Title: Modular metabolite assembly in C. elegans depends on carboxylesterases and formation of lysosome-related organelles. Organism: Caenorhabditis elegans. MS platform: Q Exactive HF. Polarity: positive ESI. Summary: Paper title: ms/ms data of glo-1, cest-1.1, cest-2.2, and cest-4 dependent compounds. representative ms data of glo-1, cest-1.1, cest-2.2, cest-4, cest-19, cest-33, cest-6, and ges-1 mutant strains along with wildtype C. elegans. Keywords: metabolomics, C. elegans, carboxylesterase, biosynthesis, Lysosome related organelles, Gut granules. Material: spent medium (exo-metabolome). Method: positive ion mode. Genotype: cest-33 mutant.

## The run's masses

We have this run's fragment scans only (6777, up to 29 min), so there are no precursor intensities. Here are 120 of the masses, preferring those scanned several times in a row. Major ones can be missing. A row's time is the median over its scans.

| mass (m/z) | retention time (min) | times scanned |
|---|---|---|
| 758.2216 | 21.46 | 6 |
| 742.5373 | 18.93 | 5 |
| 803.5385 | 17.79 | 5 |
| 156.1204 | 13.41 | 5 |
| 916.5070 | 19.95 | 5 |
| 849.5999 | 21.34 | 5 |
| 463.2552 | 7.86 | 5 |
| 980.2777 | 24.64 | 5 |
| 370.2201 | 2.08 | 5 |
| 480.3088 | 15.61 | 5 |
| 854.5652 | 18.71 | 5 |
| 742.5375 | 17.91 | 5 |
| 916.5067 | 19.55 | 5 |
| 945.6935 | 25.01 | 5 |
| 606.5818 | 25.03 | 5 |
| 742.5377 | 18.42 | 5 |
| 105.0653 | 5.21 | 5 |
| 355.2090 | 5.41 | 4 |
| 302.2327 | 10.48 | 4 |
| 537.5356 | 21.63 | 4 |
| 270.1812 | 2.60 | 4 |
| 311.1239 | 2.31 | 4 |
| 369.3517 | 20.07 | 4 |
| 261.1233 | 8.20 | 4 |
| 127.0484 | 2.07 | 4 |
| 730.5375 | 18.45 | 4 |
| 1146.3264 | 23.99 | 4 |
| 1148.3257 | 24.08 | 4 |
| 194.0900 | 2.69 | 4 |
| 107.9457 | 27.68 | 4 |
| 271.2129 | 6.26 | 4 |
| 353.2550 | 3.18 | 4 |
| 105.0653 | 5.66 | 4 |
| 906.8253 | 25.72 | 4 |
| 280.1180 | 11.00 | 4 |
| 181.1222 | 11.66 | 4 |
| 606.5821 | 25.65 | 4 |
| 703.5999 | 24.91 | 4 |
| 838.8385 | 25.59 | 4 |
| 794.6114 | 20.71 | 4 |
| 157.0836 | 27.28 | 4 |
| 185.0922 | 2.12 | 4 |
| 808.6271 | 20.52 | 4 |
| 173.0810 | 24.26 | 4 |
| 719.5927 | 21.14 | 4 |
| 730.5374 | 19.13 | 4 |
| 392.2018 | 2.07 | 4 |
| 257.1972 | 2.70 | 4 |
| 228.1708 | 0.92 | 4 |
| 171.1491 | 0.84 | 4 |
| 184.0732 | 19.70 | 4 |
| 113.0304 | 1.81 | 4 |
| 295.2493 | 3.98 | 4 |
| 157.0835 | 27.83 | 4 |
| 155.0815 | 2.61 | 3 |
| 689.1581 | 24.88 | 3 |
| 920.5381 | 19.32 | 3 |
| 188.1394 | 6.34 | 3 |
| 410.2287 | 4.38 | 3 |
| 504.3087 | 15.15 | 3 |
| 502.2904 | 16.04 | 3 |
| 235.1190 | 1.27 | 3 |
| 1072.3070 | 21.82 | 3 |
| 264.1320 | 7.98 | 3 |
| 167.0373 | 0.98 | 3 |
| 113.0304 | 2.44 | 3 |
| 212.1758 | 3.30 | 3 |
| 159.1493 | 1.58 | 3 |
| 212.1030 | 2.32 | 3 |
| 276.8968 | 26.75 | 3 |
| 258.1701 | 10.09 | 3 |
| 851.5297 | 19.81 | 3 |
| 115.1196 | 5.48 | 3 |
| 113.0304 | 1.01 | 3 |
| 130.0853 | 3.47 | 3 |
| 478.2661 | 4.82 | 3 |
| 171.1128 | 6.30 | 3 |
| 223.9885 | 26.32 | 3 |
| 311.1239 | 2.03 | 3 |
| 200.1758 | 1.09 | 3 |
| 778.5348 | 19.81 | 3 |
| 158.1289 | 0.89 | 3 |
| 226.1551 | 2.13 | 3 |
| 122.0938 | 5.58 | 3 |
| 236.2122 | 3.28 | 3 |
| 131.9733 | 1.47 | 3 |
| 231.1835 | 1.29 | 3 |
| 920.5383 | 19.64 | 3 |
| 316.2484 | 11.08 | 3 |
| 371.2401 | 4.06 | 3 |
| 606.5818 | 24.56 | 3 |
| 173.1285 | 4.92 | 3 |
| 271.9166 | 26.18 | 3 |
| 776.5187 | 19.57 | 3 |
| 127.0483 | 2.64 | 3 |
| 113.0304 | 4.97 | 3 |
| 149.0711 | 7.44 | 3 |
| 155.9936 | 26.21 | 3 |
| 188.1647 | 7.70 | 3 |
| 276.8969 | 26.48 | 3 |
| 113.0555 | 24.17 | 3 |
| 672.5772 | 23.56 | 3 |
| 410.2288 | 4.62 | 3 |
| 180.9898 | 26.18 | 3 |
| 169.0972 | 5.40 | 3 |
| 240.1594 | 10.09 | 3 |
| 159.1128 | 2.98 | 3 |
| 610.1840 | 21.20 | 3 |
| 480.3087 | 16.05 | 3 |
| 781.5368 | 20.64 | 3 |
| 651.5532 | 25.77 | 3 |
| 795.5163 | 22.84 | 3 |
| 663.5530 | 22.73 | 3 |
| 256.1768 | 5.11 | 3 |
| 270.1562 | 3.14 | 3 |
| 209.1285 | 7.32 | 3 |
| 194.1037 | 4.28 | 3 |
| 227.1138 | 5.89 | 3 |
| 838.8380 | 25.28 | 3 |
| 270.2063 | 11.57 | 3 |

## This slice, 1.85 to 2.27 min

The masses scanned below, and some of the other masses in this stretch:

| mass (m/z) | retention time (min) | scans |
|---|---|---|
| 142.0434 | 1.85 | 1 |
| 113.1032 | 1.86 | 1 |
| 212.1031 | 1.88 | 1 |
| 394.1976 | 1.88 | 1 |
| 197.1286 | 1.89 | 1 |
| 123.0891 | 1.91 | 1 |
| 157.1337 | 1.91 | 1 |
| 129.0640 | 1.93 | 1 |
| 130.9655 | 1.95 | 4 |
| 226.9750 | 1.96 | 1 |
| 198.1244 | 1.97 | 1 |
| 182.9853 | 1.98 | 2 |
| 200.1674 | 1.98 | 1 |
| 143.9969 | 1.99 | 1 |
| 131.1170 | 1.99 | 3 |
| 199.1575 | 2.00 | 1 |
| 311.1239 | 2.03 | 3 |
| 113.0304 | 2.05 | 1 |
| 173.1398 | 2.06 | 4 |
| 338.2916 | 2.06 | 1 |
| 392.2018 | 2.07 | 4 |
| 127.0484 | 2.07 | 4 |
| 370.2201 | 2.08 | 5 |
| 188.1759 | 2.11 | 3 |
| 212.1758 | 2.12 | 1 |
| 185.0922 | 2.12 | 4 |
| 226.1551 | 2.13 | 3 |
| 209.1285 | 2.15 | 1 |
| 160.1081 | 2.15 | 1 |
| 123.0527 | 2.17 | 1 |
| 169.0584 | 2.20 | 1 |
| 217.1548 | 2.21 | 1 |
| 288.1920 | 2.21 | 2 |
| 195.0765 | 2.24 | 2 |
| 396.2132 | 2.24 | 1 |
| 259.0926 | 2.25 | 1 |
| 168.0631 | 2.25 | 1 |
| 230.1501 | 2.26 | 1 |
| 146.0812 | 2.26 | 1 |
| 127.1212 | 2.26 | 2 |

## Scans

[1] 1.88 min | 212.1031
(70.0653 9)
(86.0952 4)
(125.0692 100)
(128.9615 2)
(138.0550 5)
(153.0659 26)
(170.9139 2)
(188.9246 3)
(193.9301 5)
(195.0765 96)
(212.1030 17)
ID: Composition C9H14N3O3+; not identified further. Estimated probability 0.98. Class: Carboxylic acids and derivatives. A better scan would help confirm this.
Peaks: 70.0653: C4H8N+ (C5H6N2O3 lost); 86.0952: C5H12N+ (C4H2N2O3 lost); 138.0550: C7H8NO2+ (C2H6N2O lost); 153.0659: C7H9N2O2+ (C2H5NO lost); 195.0765: C9H11N2O3+ (NH3 lost); 212.1030: C9H14N3O3+ precursor
Candidates for C9H13N3O3 [M+H]+, with the chance of each: 12% NC(=O)CC1NC(=O)C2CCCN2C1=O (in silico); 88% other

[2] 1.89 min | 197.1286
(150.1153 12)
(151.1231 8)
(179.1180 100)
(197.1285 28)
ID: Composition C10H17N2O2+; not identified further. Estimated probability 0.98.
Peaks: 150.1153: C9H14N2+•; 151.1231: C9H15N2+ (CH2O2 lost); 179.1180: C10H15N2O+ (H2O lost); 197.1285: C10H17N2O2+ precursor

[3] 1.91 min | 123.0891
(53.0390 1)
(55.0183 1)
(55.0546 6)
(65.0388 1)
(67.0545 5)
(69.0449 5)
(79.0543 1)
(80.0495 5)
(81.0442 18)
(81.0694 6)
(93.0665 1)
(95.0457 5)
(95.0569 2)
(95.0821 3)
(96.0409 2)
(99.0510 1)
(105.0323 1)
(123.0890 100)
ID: No formula scored well. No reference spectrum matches.

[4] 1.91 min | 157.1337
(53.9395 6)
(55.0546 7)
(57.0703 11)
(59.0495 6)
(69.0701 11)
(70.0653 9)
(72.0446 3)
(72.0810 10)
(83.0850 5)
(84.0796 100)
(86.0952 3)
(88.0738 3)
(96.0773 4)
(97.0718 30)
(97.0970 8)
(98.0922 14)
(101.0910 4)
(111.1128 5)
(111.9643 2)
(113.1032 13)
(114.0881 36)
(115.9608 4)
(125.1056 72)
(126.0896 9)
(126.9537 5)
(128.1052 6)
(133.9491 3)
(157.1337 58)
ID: Ion C8H17N2O+, likely [M+H]+ of C8H16N2O; structure open.

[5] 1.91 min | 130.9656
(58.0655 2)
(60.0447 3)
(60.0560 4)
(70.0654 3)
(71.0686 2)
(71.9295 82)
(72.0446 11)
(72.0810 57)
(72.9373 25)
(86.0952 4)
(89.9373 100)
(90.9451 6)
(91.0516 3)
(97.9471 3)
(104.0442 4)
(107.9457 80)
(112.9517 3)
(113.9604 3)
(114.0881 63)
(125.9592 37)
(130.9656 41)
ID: Likely inorganic or metal-containing ion. Estimated probability 0.80.

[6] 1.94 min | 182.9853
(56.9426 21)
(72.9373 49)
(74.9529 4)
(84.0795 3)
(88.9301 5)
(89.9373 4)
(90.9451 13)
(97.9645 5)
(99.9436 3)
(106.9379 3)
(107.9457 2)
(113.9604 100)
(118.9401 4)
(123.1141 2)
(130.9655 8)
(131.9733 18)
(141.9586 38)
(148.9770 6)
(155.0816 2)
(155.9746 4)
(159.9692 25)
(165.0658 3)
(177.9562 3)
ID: Likely inorganic or metal-containing ion. Estimated probability 0.80.

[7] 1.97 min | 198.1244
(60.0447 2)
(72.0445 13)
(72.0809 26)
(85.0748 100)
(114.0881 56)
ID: By mass alone: 72.0809 C4H10N+, 72.0445 C3H6NO+. No formula scored well. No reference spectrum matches.

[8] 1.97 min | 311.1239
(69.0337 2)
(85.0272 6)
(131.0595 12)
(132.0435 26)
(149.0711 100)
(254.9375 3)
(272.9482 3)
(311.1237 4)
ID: Ion C14H19N2O6+, likely [M+H]+ of C14H18N2O6; structure open. Estimated probability 0.86.
Peaks: 85.0272: C4H5O2+; 131.0595: C8H7N2+ (C6H12O6 lost); 132.0435: C8H6NO+ (C6H13NO5 lost); 149.0711: C8H9N2O+ (C6H10O5 lost); 311.1237: C14H19N2O6+ precursor

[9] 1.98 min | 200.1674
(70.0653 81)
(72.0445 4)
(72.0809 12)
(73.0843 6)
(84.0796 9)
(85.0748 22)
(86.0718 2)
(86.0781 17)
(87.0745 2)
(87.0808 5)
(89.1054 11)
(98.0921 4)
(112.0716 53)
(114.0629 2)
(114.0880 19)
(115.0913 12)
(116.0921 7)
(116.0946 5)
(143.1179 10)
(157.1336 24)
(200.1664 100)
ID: No formula scored well. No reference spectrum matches.

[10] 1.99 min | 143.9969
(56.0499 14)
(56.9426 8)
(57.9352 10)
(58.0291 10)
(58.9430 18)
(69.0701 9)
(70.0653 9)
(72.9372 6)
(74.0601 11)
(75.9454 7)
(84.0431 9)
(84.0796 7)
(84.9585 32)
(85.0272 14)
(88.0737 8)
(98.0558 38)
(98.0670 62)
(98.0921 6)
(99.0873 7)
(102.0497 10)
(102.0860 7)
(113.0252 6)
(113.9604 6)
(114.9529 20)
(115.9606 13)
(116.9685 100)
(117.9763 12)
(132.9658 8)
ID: No formula scored well. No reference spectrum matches.

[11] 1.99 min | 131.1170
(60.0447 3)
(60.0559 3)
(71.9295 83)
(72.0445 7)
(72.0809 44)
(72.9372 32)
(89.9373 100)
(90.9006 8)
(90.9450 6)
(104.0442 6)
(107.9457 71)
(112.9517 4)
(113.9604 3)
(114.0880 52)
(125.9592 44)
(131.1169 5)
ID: By mass alone: 72.0809 C4H10N+, 72.0445 C3H6NO+. No formula scored well. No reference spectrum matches.

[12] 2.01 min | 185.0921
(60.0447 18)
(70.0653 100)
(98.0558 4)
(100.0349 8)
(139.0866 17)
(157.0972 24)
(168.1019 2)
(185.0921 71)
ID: Composition C8H13N2O3+; not identified further. Estimated probability 1.00. Class: Carboxylic acids and derivatives.
Peaks: 60.0447: C2H6NO+ (C6H7NO2 lost); 70.0653: C4H8N+ (C4H5NO3 lost); 139.0866: C7H11N2O+ (CH2O2 lost); 157.0972: C7H13N2O2+ (CO lost); 185.0921: C8H13N2O3+ precursor
Candidates for C8H12N2O3 [M+H]+, with the chance of each: 47% O=C1NC(CO)C(=O)N2CCCC12; 53% other

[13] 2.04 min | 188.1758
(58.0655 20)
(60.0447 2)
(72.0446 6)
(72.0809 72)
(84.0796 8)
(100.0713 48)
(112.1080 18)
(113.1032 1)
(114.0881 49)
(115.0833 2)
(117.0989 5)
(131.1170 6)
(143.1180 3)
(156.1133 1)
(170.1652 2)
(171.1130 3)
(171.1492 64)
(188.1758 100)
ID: Best structure, with high confidence: N8-Acetylspermidine, CC(=O)NCCCCNCCCN (C9H21N3O, [M+H]+). Estimated probability 0.96. Class: Carboximidic acids and derivatives.
Peaks: 58.0655: C3H8N+ (C6H14N2O lost); 72.0446: C3H6NO+ (C6H16N2 lost); 72.0809: C4H10N+ (C5H12N2O lost); 84.0796: C5H10N+ (C4H12N2O lost); 131.1170: C6H15N2O+ (C3H7N lost); 143.1180: C7H15N2O+ (C2H7N lost); 171.1492: C9H19N2O+ (NH3 lost); 188.1758: C9H22N3O+ precursor
Candidates for C9H21N3O [M+H]+, with the chance of each: 96% N8-Acetylspermidine, CC(=O)NCCCCNCCCN; 4% other

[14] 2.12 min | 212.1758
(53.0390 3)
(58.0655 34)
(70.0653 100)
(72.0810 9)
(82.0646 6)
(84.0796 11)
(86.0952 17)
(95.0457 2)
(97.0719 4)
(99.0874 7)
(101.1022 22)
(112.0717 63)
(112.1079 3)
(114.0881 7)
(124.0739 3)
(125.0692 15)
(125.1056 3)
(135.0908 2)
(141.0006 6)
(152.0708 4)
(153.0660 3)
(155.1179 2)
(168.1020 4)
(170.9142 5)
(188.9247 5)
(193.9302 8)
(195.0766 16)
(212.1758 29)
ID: Best ion formula, uncertain: C11H22N3O+. Estimated probability 0.63.
Peaks: 58.0655: C3H8N+ (C8H14N2O lost); 70.0653: C4H8N+ (C7H14N2O lost); 72.0810: C4H10N+ (C7H12N2O lost); 82.0646: C5H8N+ (C6H14N2O lost); 84.0796: C5H10N+ (C6H12N2O lost); 86.0952: C5H12N+ (C6H10N2O lost); 212.1758: C11H22N3O+ precursor

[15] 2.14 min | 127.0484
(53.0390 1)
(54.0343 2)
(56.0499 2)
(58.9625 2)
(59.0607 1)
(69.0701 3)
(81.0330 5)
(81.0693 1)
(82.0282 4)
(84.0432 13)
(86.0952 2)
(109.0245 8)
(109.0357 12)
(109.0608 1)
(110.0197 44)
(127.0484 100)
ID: Neutral losses: HNCO to 84.0432. By mass alone: 82.0282 C4H4NO+, 81.0330 C5H5O+. No formula scored well. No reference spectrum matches.

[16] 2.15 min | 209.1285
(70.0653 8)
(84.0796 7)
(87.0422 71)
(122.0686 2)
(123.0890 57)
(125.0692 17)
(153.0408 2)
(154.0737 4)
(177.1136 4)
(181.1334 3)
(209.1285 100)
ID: Composition C11H17N2O2+; not identified further. A better scan would help confirm this. Much of the strong signal is not assigned to this ion.

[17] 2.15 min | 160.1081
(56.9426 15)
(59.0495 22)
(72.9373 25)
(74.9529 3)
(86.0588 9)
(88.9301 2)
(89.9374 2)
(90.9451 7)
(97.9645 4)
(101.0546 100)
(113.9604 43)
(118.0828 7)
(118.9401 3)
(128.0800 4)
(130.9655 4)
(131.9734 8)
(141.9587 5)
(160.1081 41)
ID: Composition C6H14N3O2+; not identified further. A better scan would help confirm this. Much of the strong signal is not assigned to this ion.

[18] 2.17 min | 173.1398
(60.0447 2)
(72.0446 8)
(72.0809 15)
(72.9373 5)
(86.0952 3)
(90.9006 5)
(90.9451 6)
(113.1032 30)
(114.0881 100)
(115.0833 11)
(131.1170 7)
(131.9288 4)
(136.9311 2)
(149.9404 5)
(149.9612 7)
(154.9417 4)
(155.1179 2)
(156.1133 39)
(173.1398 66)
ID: Best ion formula, uncertain: C7H17N4O+. The call may need more than this one scan. Much of the strong signal is not assigned to this ion.

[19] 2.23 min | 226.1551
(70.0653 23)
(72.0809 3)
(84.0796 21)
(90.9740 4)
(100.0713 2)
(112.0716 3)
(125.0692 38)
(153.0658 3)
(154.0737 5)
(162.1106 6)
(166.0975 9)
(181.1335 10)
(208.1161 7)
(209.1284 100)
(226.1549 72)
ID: Ion C11H20N3O2+, likely [M+H]+ of C11H19N3O2; structure open. Estimated probability 0.91. Class: Carboxylic acids and derivatives. A better scan would help confirm this.
Peaks: 70.0653: C4H8N+ (C7H12N2O2 lost); 84.0796: C5H10N+ (C6H10N2O2 lost); 166.0975: C8H12N3O+ (C3H8O lost); 181.1335: C10H17N2O+ (CH3NO lost); 209.1284: C11H17N2O2+ (NH3 lost); 226.1549: C11H20N3O2+ precursor
Candidates for C11H19N3O2 [M+H]+, with the chance of each: 36% NCCCCC1NC(=O)C2CCCN2C1=O; 64% other

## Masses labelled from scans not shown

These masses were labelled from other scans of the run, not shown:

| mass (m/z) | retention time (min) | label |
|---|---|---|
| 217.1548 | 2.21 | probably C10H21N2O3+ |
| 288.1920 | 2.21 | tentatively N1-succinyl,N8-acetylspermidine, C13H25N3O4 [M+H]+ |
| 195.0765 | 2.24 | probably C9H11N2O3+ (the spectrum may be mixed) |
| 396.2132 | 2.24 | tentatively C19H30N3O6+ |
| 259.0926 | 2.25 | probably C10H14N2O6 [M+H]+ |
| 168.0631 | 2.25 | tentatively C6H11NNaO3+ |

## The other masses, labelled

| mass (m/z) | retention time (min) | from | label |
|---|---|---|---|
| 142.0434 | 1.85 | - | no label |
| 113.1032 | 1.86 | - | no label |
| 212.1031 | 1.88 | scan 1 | probably C9H14N3O3+ |
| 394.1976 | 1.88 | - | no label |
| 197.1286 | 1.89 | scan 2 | C10H17N2O2+ |
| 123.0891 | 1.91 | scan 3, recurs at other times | no label (perhaps background, or a peak's tail) |
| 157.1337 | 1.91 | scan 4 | probably C8H16N2O [M+H]+ |
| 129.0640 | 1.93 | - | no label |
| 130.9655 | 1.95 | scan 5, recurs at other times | probably an inorganic or metal-containing ion (perhaps background, or a peak's tail) |
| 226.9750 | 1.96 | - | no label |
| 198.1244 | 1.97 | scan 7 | no label |
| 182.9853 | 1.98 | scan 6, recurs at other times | probably an inorganic or metal-containing ion (perhaps background, or a peak's tail) |
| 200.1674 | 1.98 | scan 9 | no label |
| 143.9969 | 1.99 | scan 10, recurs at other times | no label (perhaps background, or a peak's tail) |
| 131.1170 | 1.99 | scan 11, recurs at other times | no label (perhaps background, or a peak's tail) |
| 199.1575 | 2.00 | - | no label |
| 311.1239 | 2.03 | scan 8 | probably C14H18N2O6 [M+H]+ |
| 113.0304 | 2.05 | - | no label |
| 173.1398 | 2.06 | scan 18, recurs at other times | tentatively C7H17N4O+ (the spectrum may be mixed) (perhaps background, or a peak's tail) |
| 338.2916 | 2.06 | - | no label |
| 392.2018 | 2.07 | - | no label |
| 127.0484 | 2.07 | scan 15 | no label |
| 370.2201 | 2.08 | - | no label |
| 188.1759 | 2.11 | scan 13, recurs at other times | N8-Acetylspermidine, C9H21N3O [M+H]+ (perhaps background, or a peak's tail) |
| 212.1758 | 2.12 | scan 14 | tentatively C11H22N3O+ |
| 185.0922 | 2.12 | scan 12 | C8H13N2O3+ |
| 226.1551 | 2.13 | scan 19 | probably C11H19N3O2 [M+H]+ |
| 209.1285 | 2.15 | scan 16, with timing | probably [M+H-NH3]+ of the molecule that gives 226.1551 (C11H19N3O2) |
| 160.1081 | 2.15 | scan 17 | probably C6H14N3O2+ (the spectrum may be mixed) |
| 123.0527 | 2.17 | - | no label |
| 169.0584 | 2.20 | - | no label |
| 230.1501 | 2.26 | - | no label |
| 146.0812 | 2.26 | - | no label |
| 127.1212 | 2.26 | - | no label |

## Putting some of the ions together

- At 2.13 min, 2 masses probably come from one molecule, C11H19N3O2: 226.1551 [M+H]+ and 209.1285 [M+H-NH3]+.